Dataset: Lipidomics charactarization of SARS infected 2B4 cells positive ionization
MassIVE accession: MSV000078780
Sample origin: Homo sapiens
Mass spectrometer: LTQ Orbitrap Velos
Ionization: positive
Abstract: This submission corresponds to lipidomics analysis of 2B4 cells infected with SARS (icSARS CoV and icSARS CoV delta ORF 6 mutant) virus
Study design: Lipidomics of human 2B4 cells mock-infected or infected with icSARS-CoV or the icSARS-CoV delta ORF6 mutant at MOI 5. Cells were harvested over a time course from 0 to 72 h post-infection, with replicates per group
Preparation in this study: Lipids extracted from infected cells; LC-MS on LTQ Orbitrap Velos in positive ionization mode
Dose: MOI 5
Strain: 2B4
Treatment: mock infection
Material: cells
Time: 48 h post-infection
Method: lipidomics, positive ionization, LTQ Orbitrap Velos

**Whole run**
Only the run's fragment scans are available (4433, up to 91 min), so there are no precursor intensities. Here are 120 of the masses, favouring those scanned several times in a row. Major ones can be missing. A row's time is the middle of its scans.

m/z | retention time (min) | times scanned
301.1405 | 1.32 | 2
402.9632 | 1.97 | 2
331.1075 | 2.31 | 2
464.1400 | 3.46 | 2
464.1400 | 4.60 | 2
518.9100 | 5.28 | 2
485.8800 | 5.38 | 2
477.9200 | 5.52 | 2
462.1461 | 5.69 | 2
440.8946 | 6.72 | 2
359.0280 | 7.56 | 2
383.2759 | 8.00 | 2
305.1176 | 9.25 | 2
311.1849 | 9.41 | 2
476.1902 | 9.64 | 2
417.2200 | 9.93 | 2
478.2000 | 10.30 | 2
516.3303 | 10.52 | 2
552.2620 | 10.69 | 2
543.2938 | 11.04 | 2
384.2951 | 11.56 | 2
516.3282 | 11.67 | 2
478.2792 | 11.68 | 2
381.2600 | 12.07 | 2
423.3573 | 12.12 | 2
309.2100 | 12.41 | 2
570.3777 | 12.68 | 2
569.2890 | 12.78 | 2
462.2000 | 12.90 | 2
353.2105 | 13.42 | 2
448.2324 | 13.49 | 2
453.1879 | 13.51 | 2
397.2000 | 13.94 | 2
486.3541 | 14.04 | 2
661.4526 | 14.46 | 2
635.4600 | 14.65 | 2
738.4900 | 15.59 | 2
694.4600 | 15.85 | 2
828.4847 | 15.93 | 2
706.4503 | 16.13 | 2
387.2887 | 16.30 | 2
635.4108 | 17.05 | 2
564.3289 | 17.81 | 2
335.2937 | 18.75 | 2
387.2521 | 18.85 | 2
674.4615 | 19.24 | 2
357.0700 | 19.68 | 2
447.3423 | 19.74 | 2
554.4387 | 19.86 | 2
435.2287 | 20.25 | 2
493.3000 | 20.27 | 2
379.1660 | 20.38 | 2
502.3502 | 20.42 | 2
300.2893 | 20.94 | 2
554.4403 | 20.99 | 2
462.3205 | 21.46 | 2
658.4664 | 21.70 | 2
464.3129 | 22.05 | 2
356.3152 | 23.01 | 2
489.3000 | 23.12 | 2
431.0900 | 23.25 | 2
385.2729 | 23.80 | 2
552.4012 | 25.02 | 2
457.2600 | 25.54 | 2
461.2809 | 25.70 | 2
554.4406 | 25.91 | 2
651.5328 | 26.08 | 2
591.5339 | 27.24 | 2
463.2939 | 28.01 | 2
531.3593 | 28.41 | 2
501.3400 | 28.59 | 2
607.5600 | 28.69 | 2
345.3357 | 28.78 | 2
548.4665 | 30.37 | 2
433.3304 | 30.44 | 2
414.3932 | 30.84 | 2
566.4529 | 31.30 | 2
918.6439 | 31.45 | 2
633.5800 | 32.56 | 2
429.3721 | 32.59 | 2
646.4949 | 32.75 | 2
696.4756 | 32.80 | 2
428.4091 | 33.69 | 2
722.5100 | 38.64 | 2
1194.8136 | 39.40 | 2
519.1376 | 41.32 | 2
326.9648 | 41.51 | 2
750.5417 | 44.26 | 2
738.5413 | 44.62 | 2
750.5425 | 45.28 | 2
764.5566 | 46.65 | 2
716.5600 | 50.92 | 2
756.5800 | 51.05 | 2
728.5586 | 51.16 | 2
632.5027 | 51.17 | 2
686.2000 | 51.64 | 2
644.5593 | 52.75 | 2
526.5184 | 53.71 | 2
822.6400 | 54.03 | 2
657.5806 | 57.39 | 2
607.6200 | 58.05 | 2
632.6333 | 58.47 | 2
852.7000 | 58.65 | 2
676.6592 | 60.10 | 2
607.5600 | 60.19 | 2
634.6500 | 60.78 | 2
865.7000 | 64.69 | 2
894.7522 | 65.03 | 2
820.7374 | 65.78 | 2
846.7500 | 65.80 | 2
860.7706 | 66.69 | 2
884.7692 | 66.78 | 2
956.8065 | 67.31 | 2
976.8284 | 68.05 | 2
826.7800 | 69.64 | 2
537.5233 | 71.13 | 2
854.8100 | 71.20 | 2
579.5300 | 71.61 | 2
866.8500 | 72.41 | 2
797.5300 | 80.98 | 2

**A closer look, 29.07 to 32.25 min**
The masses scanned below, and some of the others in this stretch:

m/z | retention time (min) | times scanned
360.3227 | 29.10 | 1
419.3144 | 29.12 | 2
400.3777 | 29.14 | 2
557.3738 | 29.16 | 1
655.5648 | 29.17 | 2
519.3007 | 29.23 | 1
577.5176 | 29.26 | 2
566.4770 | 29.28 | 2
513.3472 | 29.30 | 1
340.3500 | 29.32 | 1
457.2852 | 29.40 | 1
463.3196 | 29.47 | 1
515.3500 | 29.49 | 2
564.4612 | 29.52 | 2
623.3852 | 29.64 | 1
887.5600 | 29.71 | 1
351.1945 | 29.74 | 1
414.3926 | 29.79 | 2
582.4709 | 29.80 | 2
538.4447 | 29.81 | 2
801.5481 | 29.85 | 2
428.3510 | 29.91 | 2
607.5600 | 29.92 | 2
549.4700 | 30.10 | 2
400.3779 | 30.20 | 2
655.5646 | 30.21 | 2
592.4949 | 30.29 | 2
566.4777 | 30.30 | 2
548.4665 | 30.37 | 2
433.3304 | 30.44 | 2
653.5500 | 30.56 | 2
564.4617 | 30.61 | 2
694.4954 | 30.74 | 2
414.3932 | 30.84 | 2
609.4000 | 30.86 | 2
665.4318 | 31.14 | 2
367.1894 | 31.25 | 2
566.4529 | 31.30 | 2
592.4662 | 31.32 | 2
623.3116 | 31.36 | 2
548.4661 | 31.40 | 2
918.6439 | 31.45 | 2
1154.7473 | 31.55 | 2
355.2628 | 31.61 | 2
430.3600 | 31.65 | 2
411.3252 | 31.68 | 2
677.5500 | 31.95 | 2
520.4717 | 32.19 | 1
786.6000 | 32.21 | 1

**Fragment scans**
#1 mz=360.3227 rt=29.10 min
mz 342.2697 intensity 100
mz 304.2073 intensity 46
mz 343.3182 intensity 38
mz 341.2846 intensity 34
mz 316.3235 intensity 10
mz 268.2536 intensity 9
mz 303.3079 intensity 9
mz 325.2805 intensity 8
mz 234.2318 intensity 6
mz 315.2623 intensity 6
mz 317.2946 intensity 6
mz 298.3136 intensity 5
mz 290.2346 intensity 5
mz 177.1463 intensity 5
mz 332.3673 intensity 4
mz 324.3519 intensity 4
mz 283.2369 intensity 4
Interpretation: Composition C22H43NNaO+; not identified further. This ion alone may not settle the call.

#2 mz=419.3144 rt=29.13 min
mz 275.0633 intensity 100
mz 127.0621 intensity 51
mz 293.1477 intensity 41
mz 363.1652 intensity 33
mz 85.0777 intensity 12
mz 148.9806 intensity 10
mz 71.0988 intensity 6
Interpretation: Composition C26H43O4+; not identified further. This scan alone may not settle the call. Some main peaks are unassigned, so the spectrum may be mixed.

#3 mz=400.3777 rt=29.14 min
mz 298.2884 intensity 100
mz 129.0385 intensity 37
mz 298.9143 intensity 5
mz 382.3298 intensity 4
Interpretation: Ion formula probably C24H50NO3+. This scan alone may not settle the call.

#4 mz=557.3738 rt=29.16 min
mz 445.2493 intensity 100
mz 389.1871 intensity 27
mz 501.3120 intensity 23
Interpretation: Precursor loses C4H8 to 501.3120. Candidate ion formulas, none certain: C34H54O4P+ 0.43. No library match.

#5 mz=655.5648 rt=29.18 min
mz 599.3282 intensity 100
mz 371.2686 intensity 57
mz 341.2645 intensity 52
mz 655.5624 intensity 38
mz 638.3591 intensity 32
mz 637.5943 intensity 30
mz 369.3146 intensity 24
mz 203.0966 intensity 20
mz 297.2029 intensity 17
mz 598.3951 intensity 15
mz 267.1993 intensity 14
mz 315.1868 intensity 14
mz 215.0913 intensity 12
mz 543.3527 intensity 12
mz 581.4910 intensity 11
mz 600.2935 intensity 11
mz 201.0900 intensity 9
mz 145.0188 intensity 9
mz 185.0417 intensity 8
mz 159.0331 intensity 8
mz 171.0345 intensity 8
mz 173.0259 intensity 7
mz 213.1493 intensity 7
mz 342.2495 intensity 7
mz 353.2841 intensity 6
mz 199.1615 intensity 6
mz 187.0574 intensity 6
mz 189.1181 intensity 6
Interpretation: Composition C43H75O4+; not identified further. This scan alone may not settle the call. Some main peaks are unassigned, so the spectrum may be mixed.

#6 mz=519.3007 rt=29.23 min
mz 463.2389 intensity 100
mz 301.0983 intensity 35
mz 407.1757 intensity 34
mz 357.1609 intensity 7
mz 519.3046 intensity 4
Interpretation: Precursor loses C4H8 to 463.2389. Candidate ion formulas, none certain: C33H44O3P+ 0.32. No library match.

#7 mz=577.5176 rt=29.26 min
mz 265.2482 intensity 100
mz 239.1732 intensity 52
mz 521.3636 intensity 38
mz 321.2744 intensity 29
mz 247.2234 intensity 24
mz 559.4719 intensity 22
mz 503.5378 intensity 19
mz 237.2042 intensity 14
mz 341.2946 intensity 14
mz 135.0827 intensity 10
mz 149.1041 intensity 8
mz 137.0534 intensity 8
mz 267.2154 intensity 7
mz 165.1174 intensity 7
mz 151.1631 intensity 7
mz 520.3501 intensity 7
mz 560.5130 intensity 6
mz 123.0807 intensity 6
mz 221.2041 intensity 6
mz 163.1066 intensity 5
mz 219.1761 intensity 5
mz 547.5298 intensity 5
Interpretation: Composition C37H69O4+; not identified further. This scan alone may not settle the call. Some main peaks are unassigned, so the spectrum may be mixed.

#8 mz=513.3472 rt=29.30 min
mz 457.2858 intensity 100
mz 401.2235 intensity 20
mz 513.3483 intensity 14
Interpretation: Ion formula probably C32H50O3P+. Confidence 0.72.
Ranked candidates for C32H49O3P [M+H]+:
- CC(C)COp1oc2c(C(C)(C)C)cc(C(C)(C)C)cc2c2cc(C(C)(C)C)cc(C(C)(C)C)c2o1, p=12%
- CCCCOp1oc2c(C(C)(C)C)cc(C(C)(C)C)cc2c2cc(C(C)(C)C)cc(C(C)(C)C)c2o1 (in silico), p=8%
- CC(C)COp1oc2c(CC(C)C)cc(CC(C)C)cc2c2cc(CC(C)C)cc(CC(C)C)c2o1, p=4%
- none of these, p=76%
Peak assignments:
- 513.3483 C32H50O3P+ precursor
- 457.2858 C28H42O3P+ (C4H8 lost)
- 401.2235 C24H34O3P+

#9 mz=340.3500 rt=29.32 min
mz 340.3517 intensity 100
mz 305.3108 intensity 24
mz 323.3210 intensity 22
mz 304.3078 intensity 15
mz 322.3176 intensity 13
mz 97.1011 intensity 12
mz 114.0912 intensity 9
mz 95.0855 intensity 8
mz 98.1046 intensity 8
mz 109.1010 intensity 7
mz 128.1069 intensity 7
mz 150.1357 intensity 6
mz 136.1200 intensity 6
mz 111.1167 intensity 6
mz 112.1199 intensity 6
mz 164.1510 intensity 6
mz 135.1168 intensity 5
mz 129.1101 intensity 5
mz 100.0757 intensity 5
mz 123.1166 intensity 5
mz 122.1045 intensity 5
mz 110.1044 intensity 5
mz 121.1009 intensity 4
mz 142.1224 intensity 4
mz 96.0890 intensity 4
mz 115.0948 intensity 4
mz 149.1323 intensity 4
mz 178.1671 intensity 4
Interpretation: Small ions: 135.1168 C10H15+, 128.1069 C7H14NO+, 123.1166 C9H15+, 121.1009 C9H13+, 114.0912 C6H12NO+, 111.1167 C8H15+, 109.1010 C8H13+, 100.0757 C5H10NO+, 97.1011 C7H13+, 95.0855 C7H11+. No formula scored well. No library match.

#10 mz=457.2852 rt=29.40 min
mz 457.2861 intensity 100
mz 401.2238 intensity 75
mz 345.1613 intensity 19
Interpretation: Ion C28H42O3P+, likely [M+H]+ of C28H41O3P; structure open. Confidence 0.71.
Ranked candidates for C28H41O3P [M+H]+:
- CC(C)(C)c1cc(C(C)(C)C)c2op(O)oc3c(C(C)(C)C)cc(C(C)(C)C)cc3c2c1, p=27%
- none of these, p=73%
Peak assignments:
- 457.2861 C28H42O3P+ precursor
- 401.2238 C24H34O3P+ (C4H8 lost)
- 345.1613 C20H26O3P+

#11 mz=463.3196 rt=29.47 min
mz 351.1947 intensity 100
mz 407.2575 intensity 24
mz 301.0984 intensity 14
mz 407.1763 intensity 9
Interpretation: Precursor loses C4H8 to 407.2575. Candidate ion formulas, none certain: C31H43O3+ 0.55. Under C31H43O3+: assigned ions: 407.2575 C27H35O3+, 351.1947 C23H27O3+. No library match.

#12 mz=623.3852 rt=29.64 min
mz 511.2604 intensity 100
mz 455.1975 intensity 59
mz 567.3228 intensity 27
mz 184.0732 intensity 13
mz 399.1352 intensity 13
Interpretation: Precursor loses C4H8 to 567.3228. Candidate ion formulas, none certain: C38H56O5P+ 0.28. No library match.

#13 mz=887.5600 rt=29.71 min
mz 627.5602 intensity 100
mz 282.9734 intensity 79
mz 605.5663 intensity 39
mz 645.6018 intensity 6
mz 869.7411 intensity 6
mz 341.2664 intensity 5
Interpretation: Ion C47H84O13P+, likely [M+H]+ of C47H83O13P; structure open. This scan alone may not settle the call. Confidence 0.73.
Peak assignments:
- 605.5663 C43H73O+

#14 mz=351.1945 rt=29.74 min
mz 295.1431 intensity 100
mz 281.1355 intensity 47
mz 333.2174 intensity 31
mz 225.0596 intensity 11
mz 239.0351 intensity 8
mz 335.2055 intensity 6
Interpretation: Composition C23H27O3+; not identified further. This scan alone may not settle the call. Some main peaks are unassigned, so the spectrum may be mixed.

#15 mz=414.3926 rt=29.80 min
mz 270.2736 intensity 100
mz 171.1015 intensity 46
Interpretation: Ion formula probably C25H52NO3+. This scan alone may not settle the call. Some main peaks are unassigned, so the spectrum may be mixed.

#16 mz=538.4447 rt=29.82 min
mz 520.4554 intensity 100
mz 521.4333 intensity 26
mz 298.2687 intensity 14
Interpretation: Ion formula probably C32H60NO5+. This scan alone may not settle the call. Some main peaks are unassigned, so the spectrum may be mixed.

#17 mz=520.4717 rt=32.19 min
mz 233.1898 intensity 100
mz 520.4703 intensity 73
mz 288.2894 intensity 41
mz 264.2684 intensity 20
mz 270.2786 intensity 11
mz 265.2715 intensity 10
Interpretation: Candidate ion formulas, none certain: C33H62NO3+ 0.81. If right, neutral C33H61NO3, [M+H]+. Under C33H62NO3+: fragments: 288.2894 C17H38NO2+, 270.2786 C17H36NO+, 264.2684 C18H34N+, 233.1898 C16H25O+. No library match.

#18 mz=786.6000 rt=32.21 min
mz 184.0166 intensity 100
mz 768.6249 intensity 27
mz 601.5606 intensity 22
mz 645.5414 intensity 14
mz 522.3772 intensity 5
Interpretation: Ion formula probably C44H85NO8P+. This scan alone may not settle the call. Confidence 0.87.
Peak assignments:
- 184.0166 C7H7NO3P+

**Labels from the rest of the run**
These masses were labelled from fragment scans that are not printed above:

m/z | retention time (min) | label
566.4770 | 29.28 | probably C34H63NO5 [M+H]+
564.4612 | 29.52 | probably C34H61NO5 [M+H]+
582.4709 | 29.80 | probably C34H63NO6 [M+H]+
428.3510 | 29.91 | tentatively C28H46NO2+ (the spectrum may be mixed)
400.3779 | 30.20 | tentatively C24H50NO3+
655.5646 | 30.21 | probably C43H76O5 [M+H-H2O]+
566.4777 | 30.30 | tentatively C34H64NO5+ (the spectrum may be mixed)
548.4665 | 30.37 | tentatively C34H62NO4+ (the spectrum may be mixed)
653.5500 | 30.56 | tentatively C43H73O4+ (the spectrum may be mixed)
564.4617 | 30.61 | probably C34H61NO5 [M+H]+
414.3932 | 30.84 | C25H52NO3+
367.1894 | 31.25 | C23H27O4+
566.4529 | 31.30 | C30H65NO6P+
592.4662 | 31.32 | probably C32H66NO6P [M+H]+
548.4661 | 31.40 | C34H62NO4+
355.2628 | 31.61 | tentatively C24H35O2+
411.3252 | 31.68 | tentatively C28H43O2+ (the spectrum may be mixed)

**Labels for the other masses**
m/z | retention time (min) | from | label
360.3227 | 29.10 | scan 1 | probably C22H43NNaO+
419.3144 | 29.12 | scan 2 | probably C26H43O4+ (the spectrum may be mixed)
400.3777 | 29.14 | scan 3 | tentatively C24H50NO3+
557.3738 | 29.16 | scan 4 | unlabelled
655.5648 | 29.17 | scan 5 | probably C43H75O4+ (the spectrum may be mixed)
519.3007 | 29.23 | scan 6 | unlabelled
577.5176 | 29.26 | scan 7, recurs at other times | probably C37H69O4+ (the spectrum may be mixed) (perhaps background, or a peak's tail)
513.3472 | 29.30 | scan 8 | tentatively C32H50O3P+
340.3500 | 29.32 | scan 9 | unlabelled
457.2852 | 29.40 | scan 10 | probably C28H41O3P [M+H]+
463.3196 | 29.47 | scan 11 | unlabelled
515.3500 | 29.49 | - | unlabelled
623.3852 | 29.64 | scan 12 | unlabelled
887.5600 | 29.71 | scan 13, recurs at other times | probably C47H83O13P [M+H]+ (perhaps background, or a peak's tail)
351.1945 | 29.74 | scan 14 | probably C23H27O3+ (the spectrum may be mixed)
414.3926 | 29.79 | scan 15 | tentatively C25H52NO3+ (the spectrum may be mixed)
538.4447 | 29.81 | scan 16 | tentatively C32H60NO5+ (the spectrum may be mixed)
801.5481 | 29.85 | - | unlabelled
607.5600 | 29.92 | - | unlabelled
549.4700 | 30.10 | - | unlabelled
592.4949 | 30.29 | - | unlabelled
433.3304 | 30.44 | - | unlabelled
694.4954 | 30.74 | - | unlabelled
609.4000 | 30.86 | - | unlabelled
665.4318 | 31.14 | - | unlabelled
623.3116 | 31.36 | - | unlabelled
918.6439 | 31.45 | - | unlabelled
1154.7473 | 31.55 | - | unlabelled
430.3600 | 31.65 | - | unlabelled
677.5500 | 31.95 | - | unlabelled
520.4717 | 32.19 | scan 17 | unlabelled
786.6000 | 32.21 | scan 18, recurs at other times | tentatively C44H85NO8P+ (perhaps background, or a peak's tail)